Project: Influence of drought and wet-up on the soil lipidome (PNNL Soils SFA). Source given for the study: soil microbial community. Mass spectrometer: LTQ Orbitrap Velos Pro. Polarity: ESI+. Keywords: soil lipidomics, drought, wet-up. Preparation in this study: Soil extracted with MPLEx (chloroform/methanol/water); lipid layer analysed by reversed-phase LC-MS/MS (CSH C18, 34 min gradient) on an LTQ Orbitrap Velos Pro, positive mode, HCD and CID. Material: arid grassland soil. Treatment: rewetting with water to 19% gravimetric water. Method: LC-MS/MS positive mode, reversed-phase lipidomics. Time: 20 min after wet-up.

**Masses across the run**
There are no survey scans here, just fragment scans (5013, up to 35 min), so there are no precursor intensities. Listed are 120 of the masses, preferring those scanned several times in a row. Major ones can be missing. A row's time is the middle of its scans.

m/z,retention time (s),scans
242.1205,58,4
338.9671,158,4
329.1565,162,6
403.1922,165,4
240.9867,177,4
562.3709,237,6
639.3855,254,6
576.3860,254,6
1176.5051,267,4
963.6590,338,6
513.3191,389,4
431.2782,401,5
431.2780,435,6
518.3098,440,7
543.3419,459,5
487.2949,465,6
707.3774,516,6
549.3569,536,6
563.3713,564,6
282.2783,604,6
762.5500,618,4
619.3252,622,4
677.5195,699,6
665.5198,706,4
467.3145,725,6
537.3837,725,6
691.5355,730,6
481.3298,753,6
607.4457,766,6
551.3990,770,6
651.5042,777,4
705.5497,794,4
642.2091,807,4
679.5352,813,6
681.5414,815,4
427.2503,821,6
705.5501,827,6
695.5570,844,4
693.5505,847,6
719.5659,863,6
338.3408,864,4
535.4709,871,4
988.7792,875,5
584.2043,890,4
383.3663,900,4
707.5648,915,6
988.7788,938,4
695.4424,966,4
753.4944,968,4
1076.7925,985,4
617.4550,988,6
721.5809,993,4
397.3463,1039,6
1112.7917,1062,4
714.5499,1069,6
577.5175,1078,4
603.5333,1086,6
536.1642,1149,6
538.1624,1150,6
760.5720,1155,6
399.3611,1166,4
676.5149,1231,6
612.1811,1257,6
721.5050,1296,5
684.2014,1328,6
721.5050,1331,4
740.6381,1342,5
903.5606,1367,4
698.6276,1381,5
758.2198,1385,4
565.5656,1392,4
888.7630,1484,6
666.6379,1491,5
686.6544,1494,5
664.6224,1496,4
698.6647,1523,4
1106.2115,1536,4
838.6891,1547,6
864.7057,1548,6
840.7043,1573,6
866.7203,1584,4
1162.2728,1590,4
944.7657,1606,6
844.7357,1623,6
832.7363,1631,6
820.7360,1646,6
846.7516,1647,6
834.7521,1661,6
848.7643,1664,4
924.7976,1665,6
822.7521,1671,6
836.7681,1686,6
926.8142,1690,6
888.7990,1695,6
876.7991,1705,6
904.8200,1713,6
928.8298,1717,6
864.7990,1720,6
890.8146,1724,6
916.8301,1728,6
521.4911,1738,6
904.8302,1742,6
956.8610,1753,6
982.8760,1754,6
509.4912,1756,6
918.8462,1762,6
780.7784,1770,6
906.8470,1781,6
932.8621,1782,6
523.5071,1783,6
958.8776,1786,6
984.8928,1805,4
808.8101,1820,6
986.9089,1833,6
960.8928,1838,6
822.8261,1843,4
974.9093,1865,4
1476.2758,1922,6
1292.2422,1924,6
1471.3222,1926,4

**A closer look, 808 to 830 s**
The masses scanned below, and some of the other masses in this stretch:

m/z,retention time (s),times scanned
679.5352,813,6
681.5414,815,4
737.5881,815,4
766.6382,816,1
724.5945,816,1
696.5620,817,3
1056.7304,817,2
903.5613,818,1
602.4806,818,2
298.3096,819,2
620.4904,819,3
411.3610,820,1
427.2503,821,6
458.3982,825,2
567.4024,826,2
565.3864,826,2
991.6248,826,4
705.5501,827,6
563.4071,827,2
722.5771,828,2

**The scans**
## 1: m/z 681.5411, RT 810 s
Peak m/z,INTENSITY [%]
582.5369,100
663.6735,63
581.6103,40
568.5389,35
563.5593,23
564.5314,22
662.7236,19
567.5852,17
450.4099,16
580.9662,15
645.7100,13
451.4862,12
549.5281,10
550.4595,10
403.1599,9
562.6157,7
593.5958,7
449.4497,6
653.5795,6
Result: Reads as inorganic or metal-containing ion. (p = 0.65)

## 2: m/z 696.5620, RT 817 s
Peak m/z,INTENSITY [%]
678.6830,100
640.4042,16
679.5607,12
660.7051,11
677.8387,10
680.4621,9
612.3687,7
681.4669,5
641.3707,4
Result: Reads as inorganic or metal-containing ion. (p = 0.65)

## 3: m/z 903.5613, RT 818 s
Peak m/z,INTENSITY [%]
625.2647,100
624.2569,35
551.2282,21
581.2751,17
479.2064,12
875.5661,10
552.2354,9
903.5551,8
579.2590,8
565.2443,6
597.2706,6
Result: Best ion formula, uncertain: C55H75N4O7+. (p = 0.53).
Peak assignments: m/z 903.5551 C55H75N4O7+ (precursor) | m/z 875.5661 C54H75N4O6+ loss of CO | m/z 625.2647 C35H37N4O7+ | m/z 624.2569 C35H36N4O7+• | m/z 597.2706 C34H37N4O6+ | m/z 581.2751 C34H37N4O5+ | m/z 579.2590 C34H35N4O5+ | m/z 565.2443 C33H33N4O5+ | m/z 552.2354 C34H34NO6+ | m/z 551.2282 C32H31N4O5+

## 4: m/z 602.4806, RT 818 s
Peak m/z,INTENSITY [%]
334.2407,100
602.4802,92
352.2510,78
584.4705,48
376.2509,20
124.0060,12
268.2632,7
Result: Best ion formula, uncertain: C34H68NO5S+. This ion alone may not settle the call. (p = 0.87).
Peak assignments: m/z 602.4802 C34H68NO5S+ (precursor) | m/z 584.4705 C34H66NO4S+ loss of H2O | m/z 376.2509 C19H38NO4S+ | m/z 352.2510 C17H38NO4S+ | m/z 334.2407 C17H36NO3S+ | m/z 268.2632 C17H34NO+ | m/z 124.0060 C2H6NO3S+

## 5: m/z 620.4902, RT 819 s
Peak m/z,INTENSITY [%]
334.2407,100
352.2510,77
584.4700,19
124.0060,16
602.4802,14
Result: Tentatively Sulfobacin A, CC(C)CCCCCCCCCCCC(O)CC(=O)NC(CS(=O)(=O)O)C(O)CCCCCCCCCCCC(C)C or a related isomer (C34H69NO6S, [M+H]+). (p = 0.53).
Peak assignments: m/z 602.4802 C34H68NO5S+ loss of H2O | m/z 584.4700 C34H66NO4S+ loss of 2 H2O | m/z 352.2510 C17H38NO4S+ | m/z 334.2407 C17H36NO3S+ | m/z 124.0060 C2H6NO3S+

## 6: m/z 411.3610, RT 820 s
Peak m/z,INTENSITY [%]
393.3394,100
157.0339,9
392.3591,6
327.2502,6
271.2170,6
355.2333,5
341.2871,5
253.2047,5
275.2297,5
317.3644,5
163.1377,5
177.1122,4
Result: Best ion formula, uncertain: C29H47O+. This scan alone may not settle the call. Some main peaks are unassigned, so the spectrum may be mixed.

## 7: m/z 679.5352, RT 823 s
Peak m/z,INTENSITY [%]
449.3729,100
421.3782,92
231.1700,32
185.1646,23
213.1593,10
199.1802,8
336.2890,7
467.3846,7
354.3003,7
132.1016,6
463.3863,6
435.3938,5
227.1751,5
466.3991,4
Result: Small ions: 132.1016 C6H14NO2+. Tentative formulas, best first: C36H76N2O7P+, score 0.27.

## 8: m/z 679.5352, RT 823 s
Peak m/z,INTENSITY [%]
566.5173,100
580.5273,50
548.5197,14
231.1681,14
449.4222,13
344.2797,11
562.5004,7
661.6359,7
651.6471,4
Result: Reads as inorganic or metal-containing ion. (p = 0.65)

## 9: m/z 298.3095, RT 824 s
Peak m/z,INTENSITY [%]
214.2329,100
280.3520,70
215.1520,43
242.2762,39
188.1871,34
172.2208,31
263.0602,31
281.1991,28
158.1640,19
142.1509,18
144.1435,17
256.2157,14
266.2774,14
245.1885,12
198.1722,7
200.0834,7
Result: Ion formula C19H40NO+; adduct and structure open.

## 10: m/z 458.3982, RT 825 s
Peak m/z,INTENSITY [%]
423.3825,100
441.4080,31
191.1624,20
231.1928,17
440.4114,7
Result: Best ion formula, uncertain: C30H52NO2+. This scan alone may not settle the call.

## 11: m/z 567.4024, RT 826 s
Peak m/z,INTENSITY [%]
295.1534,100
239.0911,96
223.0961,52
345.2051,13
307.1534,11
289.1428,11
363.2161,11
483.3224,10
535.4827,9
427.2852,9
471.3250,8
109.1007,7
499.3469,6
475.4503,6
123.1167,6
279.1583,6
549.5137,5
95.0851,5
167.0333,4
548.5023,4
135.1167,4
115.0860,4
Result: Tentatively Furoadhyperforin B, CCC(C)C(=O)C12C(=O)C3=C(OC(C(C)(C)O)C3)C(CC=C(C)C)(CC(CC=C(C)C)C1(C)CCC=C(C)C)C2=O or a related isomer (C36H54O5, [M+H]+). (p = 0.52). Likely class: Prenol lipids.
Peak assignments: m/z 483.3224 C34H43O2+ | m/z 471.3250 C33H43O2+ | m/z 427.2852 C27H39O4+ loss of C9H16O | m/z 363.2161 C21H31O5+ | m/z 345.2051 C21H29O4+ | m/z 307.1534 C17H23O5+ | m/z 295.1534 C16H23O5+ | m/z 289.1428 C17H21O4+ | m/z 279.1583 C16H23O4+ | m/z 239.0911 C12H15O5+ | m/z 223.0961 C12H15O4+ | m/z 167.0333 C8H7O4+ | m/z 135.1167 C10H15+ | m/z 123.1167 C9H15+ | m/z 109.1007 C8H13+ | m/z 95.0851 C7H11+

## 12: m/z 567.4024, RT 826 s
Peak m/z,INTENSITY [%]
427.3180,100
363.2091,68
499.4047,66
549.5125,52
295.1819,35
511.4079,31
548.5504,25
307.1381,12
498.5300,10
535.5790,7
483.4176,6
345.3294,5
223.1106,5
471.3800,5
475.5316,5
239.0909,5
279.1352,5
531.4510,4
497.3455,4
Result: Best ion formula, uncertain: C36H55O5+. Some main peaks are unassigned, so the spectrum may be mixed.

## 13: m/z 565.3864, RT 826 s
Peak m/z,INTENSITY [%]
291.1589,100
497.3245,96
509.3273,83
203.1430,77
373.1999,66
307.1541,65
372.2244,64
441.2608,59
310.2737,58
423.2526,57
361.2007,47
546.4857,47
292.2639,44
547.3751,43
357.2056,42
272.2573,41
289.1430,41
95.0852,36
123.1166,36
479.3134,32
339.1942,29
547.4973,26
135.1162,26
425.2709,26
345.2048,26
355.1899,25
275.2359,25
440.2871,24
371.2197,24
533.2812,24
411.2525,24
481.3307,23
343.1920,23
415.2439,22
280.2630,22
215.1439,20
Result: Mass differences fit H2O to 547.3751, C5H8 to 497.3245. Small ions: 135.1162 C10H15+, 123.1166 C9H15+, 95.0852 C7H11+.

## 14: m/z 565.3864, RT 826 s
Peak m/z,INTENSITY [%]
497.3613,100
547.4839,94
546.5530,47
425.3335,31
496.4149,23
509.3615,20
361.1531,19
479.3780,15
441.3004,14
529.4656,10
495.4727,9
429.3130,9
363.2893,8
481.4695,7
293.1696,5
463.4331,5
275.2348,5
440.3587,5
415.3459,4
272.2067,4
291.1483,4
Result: Ion formula C36H53O5+; adduct and structure open. This scan alone may not settle the call. Some main peaks are unassigned, so the spectrum may be mixed.

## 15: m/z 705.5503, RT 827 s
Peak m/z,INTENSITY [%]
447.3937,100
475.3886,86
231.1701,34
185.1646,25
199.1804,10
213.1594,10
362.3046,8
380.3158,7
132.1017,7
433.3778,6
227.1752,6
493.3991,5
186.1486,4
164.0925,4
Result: Small ions: 132.1017 C6H14NO2+. Tentative formulas, best first: C38H78N2O7P+, score 0.18; C40H73N4O6+, score 0.16.

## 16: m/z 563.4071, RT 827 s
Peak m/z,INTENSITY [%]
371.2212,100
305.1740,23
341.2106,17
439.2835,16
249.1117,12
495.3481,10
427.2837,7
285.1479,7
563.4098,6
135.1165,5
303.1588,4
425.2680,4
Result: Tentative formulas, best first: C37H55O4+, score 0.71. If C37H55O4+: fragment formulas: 439.2835 C28H39O4+, 427.2837 C27H39O4+, 425.2680 C27H37O4+, 371.2212 C23H31O4+, 341.2106 C22H29O3+, 305.1740 C18H25O4+, 303.1588 C18H23O4+, 285.1479 C18H21O3+, 249.1117 C14H17O4+, 135.1165 C10H15+.

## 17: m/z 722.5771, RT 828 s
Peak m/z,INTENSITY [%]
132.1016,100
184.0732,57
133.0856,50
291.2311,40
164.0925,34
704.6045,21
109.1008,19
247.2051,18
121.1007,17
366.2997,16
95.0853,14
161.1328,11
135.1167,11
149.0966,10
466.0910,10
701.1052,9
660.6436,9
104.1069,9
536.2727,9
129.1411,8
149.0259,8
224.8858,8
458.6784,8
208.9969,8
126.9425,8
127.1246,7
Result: Small ions: 164.0925 C7H10N5+, 161.1328 C12H17+, 135.1167 C10H15+, 133.0856 C6H13O3+, 132.1016 C6H14NO2+, 121.1007 C9H13+, 109.1008 C8H13+, 104.1069 C5H14NO+, 95.0853 C7H11+. Possible markers: 133.0856 (polyethylene glycol unit).

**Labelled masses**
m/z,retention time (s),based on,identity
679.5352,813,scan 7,not assigned
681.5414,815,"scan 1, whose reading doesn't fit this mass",not assigned
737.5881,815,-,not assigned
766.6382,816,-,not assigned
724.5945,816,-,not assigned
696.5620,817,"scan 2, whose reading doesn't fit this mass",not assigned
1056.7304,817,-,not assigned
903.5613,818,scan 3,tentatively C55H75N4O7+
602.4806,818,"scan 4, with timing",probably [M+H-H2O]+ of the molecule that gives 620.4904 (tentatively Sulfobacin A or an isomer)
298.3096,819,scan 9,probably C19H40NO+
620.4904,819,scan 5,"tentatively Sulfobacin A or an isomer, C34H69NO6S [M+H]+"
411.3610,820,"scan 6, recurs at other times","tentatively C29H47O+ (the spectrum may be mixed) (perhaps background, or a peak's tail)"
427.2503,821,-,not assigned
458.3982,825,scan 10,tentatively C30H52NO2+
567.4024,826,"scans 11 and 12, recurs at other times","tentatively Furoadhyperforin B or an isomer, C36H54O5 [M+H]+ (perhaps background, or a peak's tail)"
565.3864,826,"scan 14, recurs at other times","probably C36H53O5+ (the spectrum may be mixed) (perhaps background, or a peak's tail)"
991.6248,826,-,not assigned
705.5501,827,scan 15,not assigned
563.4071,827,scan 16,not assigned
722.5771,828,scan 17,not assigned

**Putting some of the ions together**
- At 819 s, 2 masses probably come from one molecule, tentatively Sulfobacin A or an isomer (C34H69NO6S): 620.4904 [M+H]+ and 602.4806 [M+H-H2O]+.